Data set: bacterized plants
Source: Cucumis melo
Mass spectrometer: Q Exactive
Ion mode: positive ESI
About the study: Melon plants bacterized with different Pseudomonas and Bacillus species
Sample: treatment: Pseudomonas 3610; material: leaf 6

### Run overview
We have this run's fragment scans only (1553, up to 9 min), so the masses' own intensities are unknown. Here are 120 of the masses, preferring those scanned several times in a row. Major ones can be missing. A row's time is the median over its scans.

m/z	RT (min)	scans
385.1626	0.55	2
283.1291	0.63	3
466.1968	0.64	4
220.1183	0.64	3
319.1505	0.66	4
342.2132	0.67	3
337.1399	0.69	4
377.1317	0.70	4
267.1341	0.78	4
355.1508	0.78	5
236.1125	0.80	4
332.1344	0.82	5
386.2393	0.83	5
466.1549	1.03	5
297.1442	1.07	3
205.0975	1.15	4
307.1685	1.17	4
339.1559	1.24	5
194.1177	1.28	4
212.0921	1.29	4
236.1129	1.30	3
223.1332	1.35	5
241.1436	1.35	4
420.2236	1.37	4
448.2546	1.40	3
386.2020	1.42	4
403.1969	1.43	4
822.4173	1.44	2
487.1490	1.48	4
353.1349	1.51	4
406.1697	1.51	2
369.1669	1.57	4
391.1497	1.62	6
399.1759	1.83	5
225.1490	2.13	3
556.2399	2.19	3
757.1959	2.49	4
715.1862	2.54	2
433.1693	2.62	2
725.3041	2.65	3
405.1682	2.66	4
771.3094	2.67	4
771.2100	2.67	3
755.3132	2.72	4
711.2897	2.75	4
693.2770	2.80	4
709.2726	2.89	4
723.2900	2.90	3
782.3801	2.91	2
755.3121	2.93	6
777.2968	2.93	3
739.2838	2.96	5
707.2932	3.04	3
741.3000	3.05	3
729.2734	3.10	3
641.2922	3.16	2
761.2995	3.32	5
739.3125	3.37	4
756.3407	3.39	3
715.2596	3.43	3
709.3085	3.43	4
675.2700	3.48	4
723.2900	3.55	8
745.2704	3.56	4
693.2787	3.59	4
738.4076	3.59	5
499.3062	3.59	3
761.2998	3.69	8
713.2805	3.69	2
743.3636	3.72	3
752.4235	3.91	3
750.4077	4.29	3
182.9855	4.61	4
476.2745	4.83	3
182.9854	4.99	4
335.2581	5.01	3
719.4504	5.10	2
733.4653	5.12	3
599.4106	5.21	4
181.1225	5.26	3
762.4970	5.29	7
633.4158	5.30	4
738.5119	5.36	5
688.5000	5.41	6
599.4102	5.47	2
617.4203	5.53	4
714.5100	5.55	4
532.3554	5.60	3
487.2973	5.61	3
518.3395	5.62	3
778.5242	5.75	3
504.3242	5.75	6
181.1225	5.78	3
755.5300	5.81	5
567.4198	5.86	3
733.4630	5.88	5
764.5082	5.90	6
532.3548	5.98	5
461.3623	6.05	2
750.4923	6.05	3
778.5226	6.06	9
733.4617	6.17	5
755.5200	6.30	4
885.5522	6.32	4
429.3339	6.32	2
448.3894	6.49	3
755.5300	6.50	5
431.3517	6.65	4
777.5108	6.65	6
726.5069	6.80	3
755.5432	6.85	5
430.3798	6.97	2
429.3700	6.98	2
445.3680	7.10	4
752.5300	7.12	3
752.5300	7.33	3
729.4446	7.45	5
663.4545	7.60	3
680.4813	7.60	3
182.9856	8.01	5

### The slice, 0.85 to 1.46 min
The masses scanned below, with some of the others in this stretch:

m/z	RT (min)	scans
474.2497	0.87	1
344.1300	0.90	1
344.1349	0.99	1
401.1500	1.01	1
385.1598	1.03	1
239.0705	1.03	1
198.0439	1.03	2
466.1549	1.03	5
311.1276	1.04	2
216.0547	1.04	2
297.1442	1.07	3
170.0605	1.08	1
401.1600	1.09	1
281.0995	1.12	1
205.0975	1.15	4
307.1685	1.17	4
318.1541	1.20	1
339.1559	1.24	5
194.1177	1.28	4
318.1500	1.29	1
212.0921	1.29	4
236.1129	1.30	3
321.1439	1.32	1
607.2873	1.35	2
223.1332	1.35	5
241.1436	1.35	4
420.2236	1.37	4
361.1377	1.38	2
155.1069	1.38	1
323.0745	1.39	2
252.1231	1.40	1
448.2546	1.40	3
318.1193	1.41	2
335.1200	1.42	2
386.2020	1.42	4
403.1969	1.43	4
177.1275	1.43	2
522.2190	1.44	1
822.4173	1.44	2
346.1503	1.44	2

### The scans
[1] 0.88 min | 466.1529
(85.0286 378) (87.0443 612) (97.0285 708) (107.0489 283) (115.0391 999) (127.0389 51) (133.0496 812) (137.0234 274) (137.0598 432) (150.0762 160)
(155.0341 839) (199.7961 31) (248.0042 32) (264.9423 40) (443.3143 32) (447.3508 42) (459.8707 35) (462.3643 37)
Low-mass fragments fit 155.0341 C7H7O4+, 150.0762 C5H12NO4+, 127.0389 C6H7O3+, 115.0391 C5H7O3+, 97.0285 C5H5O2+, 87.0443 C4H7O2+, 85.0286 C4H5O2+. Formula candidates: C16H29NNaO13+, score 0.23; C22H28NO8S+, score 0.15.

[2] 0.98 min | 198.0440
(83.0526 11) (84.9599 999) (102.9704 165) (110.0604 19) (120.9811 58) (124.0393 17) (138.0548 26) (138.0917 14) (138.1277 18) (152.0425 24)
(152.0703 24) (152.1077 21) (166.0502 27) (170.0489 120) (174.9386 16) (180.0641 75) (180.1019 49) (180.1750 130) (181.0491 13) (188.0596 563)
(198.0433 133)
Likely calcium adduct ion: CaC7H12NO3+. Confidence 0.63.

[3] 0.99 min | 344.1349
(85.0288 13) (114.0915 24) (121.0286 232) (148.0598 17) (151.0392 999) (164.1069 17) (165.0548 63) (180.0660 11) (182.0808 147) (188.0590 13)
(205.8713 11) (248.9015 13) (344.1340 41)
Neutral losses: C6H10O5 to 182.0808. Formula candidates: C15H22NO8+, score 0.90. Top candidate: [M+NH4]+ of C15H18O8. Assuming C15H22NO8+: assigned product ions: 182.0808 C9H12NO3+, 165.0548 C9H9O3+, 151.0392 C8H7O3+, 121.0286 C7H5O2+.

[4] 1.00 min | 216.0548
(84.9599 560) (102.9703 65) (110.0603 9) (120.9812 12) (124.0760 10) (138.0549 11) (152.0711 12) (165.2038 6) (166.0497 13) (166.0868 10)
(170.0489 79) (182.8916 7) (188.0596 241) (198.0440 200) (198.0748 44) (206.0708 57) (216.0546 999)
Likely calcium adduct ion: CaC8H13N2ONa+. Confidence 0.62.

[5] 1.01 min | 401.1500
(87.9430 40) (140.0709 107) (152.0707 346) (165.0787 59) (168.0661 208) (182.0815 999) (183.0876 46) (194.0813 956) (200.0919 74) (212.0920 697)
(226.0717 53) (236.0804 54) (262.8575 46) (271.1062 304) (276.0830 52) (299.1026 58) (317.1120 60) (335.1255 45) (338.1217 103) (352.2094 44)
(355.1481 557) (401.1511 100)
Low-mass fragments fit 168.0661 C8H10NO3+, 152.0707 C8H10NO2+, 140.0709 C7H10NO2+. Formula candidates: C16H25N4O6S+, score 0.18.

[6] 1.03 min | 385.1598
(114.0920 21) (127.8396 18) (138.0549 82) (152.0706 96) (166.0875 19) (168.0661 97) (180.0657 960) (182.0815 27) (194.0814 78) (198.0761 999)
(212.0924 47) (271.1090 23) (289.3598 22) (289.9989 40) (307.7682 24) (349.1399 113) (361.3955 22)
Low-mass fragments fit 168.0661 C8H10NO3+, 152.0706 C8H10NO2+, 138.0549 C7H8NO2+. Formula candidates: C17H25N2O8+, score 0.13.

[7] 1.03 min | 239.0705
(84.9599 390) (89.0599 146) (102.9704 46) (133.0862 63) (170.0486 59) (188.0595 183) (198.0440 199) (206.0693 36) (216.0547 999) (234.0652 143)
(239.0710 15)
Likely calcium adduct ion: CaC9H15N2O3+. Confidence 0.63.

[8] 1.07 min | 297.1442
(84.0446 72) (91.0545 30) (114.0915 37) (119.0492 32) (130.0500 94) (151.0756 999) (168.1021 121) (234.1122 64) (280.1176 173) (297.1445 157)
The ion is C14H21N2O5+. Confidence 1.00. Likely class: Carboxylic acids and derivatives.
Fragment ions: 84.0446: C4H6NO+; 130.0500: C5H8NO3+; 151.0756: C9H11O2+; 168.1021: C9H14NO2+; 234.1122: C13H16NO3+ (CH5NO2 lost); 280.1176: C14H18NO5+ (NH3 lost); 297.1445: precursor

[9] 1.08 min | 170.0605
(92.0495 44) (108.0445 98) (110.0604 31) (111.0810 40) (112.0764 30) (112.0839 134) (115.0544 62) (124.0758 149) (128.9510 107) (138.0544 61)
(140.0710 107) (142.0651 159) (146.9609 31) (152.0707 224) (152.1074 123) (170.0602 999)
The ion is C11H8NO+. This scan alone may not settle the call.

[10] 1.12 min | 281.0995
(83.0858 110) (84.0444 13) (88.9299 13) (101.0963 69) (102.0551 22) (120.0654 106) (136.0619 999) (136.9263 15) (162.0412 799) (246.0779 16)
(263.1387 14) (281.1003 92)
Tentatively 3-hydroxy-2-(7H-purin-6-ylcarbamoylamino)butanoic acid, CC(O)C(NC(=O)Nc1ncnc2nc[nH]c12)C(=O)O (C10H12N6O4, [M+H]+). Confidence 0.66.
Possible structures for C10H12N6O4 [M+H]+ (probability): 3-hydroxy-2-(7H-purin-6-ylcarbamoylamino)butanoic acid, CC(O)C(NC(=O)Nc1ncnc2nc[nH]c12)C(=O)O, p=66%; not listed, p=34%
Fragment ions: 83.0858: C6H11+; 120.0654: C4H10NO3+; 136.0619: C5H6N5+; 162.0412: C6H4N5O+; 281.1003: precursor

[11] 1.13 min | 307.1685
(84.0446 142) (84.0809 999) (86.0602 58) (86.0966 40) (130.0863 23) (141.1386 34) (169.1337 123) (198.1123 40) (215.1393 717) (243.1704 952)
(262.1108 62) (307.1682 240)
Formula candidates: C13H27N2O4S+, score 0.78. Top candidate: [M+H]+ of C13H26N2O4S. Assuming C13H27N2O4S+: assigned ions: 262.1108 C11H20NO4S+, 243.1704 C12H23N2O3+, 215.1393 C10H19N2O3+, 198.1123 C10H16NO3+, 169.1337 C9H17N2O+, 86.0966 C5H12N+, 86.0602 C4H8NO+, 84.0809 C5H10N+, 84.0446 C4H6NO+.

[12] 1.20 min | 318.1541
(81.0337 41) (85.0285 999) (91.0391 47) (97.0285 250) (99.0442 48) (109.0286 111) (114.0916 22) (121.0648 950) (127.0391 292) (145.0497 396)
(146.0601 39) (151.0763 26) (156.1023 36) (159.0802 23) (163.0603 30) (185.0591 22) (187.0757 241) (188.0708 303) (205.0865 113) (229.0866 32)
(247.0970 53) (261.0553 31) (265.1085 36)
The ion is C14H24NO7+. Confidence 1.00. Likely class: Organooxygen compounds.
Fragment ions: 81.0337: C5H5O+; 85.0285: C4H5O2+; 91.0391: C3H7O3+; 97.0285: C5H5O2+; 99.0442: C5H7O2+; 109.0286: C6H5O2+; 121.0648: C8H9O+; 127.0391: C6H7O3+; 145.0497: C6H9O4+; 187.0757: C12H11O2+; 188.0708: C11H10NO2+; 205.0865: C12H13O3+; 247.0970: C14H15O4+

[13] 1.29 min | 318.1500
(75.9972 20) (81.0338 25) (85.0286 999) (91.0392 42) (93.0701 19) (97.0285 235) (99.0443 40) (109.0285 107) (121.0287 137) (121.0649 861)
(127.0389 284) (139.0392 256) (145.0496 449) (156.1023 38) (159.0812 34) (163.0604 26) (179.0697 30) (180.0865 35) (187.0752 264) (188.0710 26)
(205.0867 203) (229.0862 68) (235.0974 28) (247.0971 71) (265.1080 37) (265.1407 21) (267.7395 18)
Low-mass fragments fit 139.0392 C7H7O3+, 127.0389 C6H7O3+, 121.0649 C8H9O+, 109.0285 C6H5O2+, 97.0285 C5H5O2+, 85.0286 C4H5O2+.

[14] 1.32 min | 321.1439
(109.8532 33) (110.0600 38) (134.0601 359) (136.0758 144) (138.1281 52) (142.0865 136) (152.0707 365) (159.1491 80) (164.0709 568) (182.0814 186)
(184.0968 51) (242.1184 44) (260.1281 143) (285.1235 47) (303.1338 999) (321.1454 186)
The ion is C16H21N2O5+. Confidence 0.94.
Possible structures for C16H20N2O5 [M+H]+ (probability): CC1=C(O)C(=CO)C(CO)=CN1Cc1cnc(C)c(O)c1CO, p=7%; Cc1ncc(CO)c(Cc2nc(C)c(O)c(CO)c2CO)c1O, p=5%; Cc1ncc(Cc2nc(C)c(O)c(CO)c2CO)c(CO)c1O, p=4%; not listed, p=84%
Fragment ions: 134.0601: C8H8NO+; 136.0758: C8H10NO+; 138.1281: C9H16N+; 142.0865: C7H12NO2+; 152.0707: C8H10NO2+; 164.0709: C9H10NO2+; 182.0814: C9H12NO3+; 184.0968: C9H14NO3+; 242.1184: C15H16NO2+ (CH5NO3 lost); 260.1281: C15H18NO3+ (CH3NO2 lost); 285.1235: C16H17N2O3+ (2 H2O lost); 303.1338: C16H19N2O4+ (H2O lost); 321.1454: precursor

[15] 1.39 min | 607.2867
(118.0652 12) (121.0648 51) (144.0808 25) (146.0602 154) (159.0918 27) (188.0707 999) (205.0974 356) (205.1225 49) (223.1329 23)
Low-mass fragments fit 121.0648 C8H9O+. Formula candidates: C30H43N2O11+, score 0.30.

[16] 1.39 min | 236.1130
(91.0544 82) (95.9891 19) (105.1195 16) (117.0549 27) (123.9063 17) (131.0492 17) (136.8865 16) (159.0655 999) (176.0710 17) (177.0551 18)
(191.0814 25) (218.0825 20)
Likely triacetin, CC(=O)OCC(COC(C)=O)OC(C)=O or a close isomer (C9H14O6, [M+NH4]+). Confidence 0.81.
Possible structures for C9H14O6 [M+NH4]+ (probability): triacetin, CC(=O)OCC(COC(C)=O)OC(C)=O, p=44%; not listed, p=56%
Fragment ions: 91.0544: C7H7+; 159.0655: C7H11O4+ (C2H7NO2 lost)

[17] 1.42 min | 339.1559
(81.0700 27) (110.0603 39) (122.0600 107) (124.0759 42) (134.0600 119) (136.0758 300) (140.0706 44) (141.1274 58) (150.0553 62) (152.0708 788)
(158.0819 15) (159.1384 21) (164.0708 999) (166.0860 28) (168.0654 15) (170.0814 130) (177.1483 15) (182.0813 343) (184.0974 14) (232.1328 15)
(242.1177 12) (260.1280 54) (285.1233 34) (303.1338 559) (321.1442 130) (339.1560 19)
The ion is C16H23N2O6+. Confidence 0.93.
Fragment ions: 122.0600: C7H8NO+; 124.0759: C7H10NO+; 134.0600: C8H8NO+; 136.0758: C8H10NO+; 140.0706: C7H10NO2+; 141.1274: C9H17O+; 150.0553: C8H8NO2+; 152.0708: C8H10NO2+; 164.0708: C9H10NO2+; 170.0814: C8H12NO3+; 182.0813: C9H12NO3+; 260.1280: C15H18NO3+ (CH5NO3 lost); 303.1338: C16H19N2O4+ (2 H2O lost); 321.1442: C16H21N2O5+ (H2O lost); 339.1560: precursor

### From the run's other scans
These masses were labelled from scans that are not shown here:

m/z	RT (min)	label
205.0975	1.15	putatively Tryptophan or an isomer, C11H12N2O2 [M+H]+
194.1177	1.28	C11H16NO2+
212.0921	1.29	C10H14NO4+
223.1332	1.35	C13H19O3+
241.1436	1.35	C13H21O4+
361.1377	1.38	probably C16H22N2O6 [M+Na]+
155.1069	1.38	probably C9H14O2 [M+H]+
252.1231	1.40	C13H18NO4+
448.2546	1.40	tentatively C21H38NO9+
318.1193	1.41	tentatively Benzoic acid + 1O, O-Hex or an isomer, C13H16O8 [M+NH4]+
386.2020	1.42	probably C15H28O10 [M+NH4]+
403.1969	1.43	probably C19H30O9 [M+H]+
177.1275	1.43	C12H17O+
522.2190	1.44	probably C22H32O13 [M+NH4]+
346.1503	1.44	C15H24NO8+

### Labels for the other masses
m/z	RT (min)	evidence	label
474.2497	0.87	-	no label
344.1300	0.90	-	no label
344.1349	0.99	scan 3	no label
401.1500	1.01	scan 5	no label
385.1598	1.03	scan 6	no label
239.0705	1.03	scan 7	probably a calcium adduct ion
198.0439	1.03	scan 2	probably a calcium adduct ion
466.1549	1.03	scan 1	no label
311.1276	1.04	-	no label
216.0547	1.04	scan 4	probably a calcium adduct ion
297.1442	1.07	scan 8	C14H21N2O5+
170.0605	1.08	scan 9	probably C11H8NO+
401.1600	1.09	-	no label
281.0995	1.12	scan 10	tentatively 3-hydroxy-2-(7H-purin-6-ylcarbamoylamino)butanoic acid, C10H12N6O4 [M+H]+
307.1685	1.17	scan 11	no label
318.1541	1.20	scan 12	C14H24NO7+
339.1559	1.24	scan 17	C16H23N2O6+
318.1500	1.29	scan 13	no label
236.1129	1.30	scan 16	likely triacetin or an isomer, C9H14O6 [M+NH4]+
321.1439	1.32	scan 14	C16H21N2O5+
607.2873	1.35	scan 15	no label
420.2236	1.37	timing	probably [M+NH4]+ of the molecule that gives 403.1969 (C19H30O9)
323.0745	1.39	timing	probably [M+Na]+ of the molecule that gives 318.1193 (tentatively Benzoic acid + 1O, O-Hex or an isomer)
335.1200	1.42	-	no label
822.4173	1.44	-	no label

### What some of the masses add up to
- At 1.41 min, 2 masses probably come from one molecule, tentatively Benzoic acid + 1O, O-Hex or an isomer (C13H16O8): 318.1193 [M+NH4]+ and 323.0745 [M+Na]+.
- At 1.43 min, 2 masses probably come from one molecule, C19H30O9: 403.1969 [M+H]+ and 420.2236 [M+NH4]+.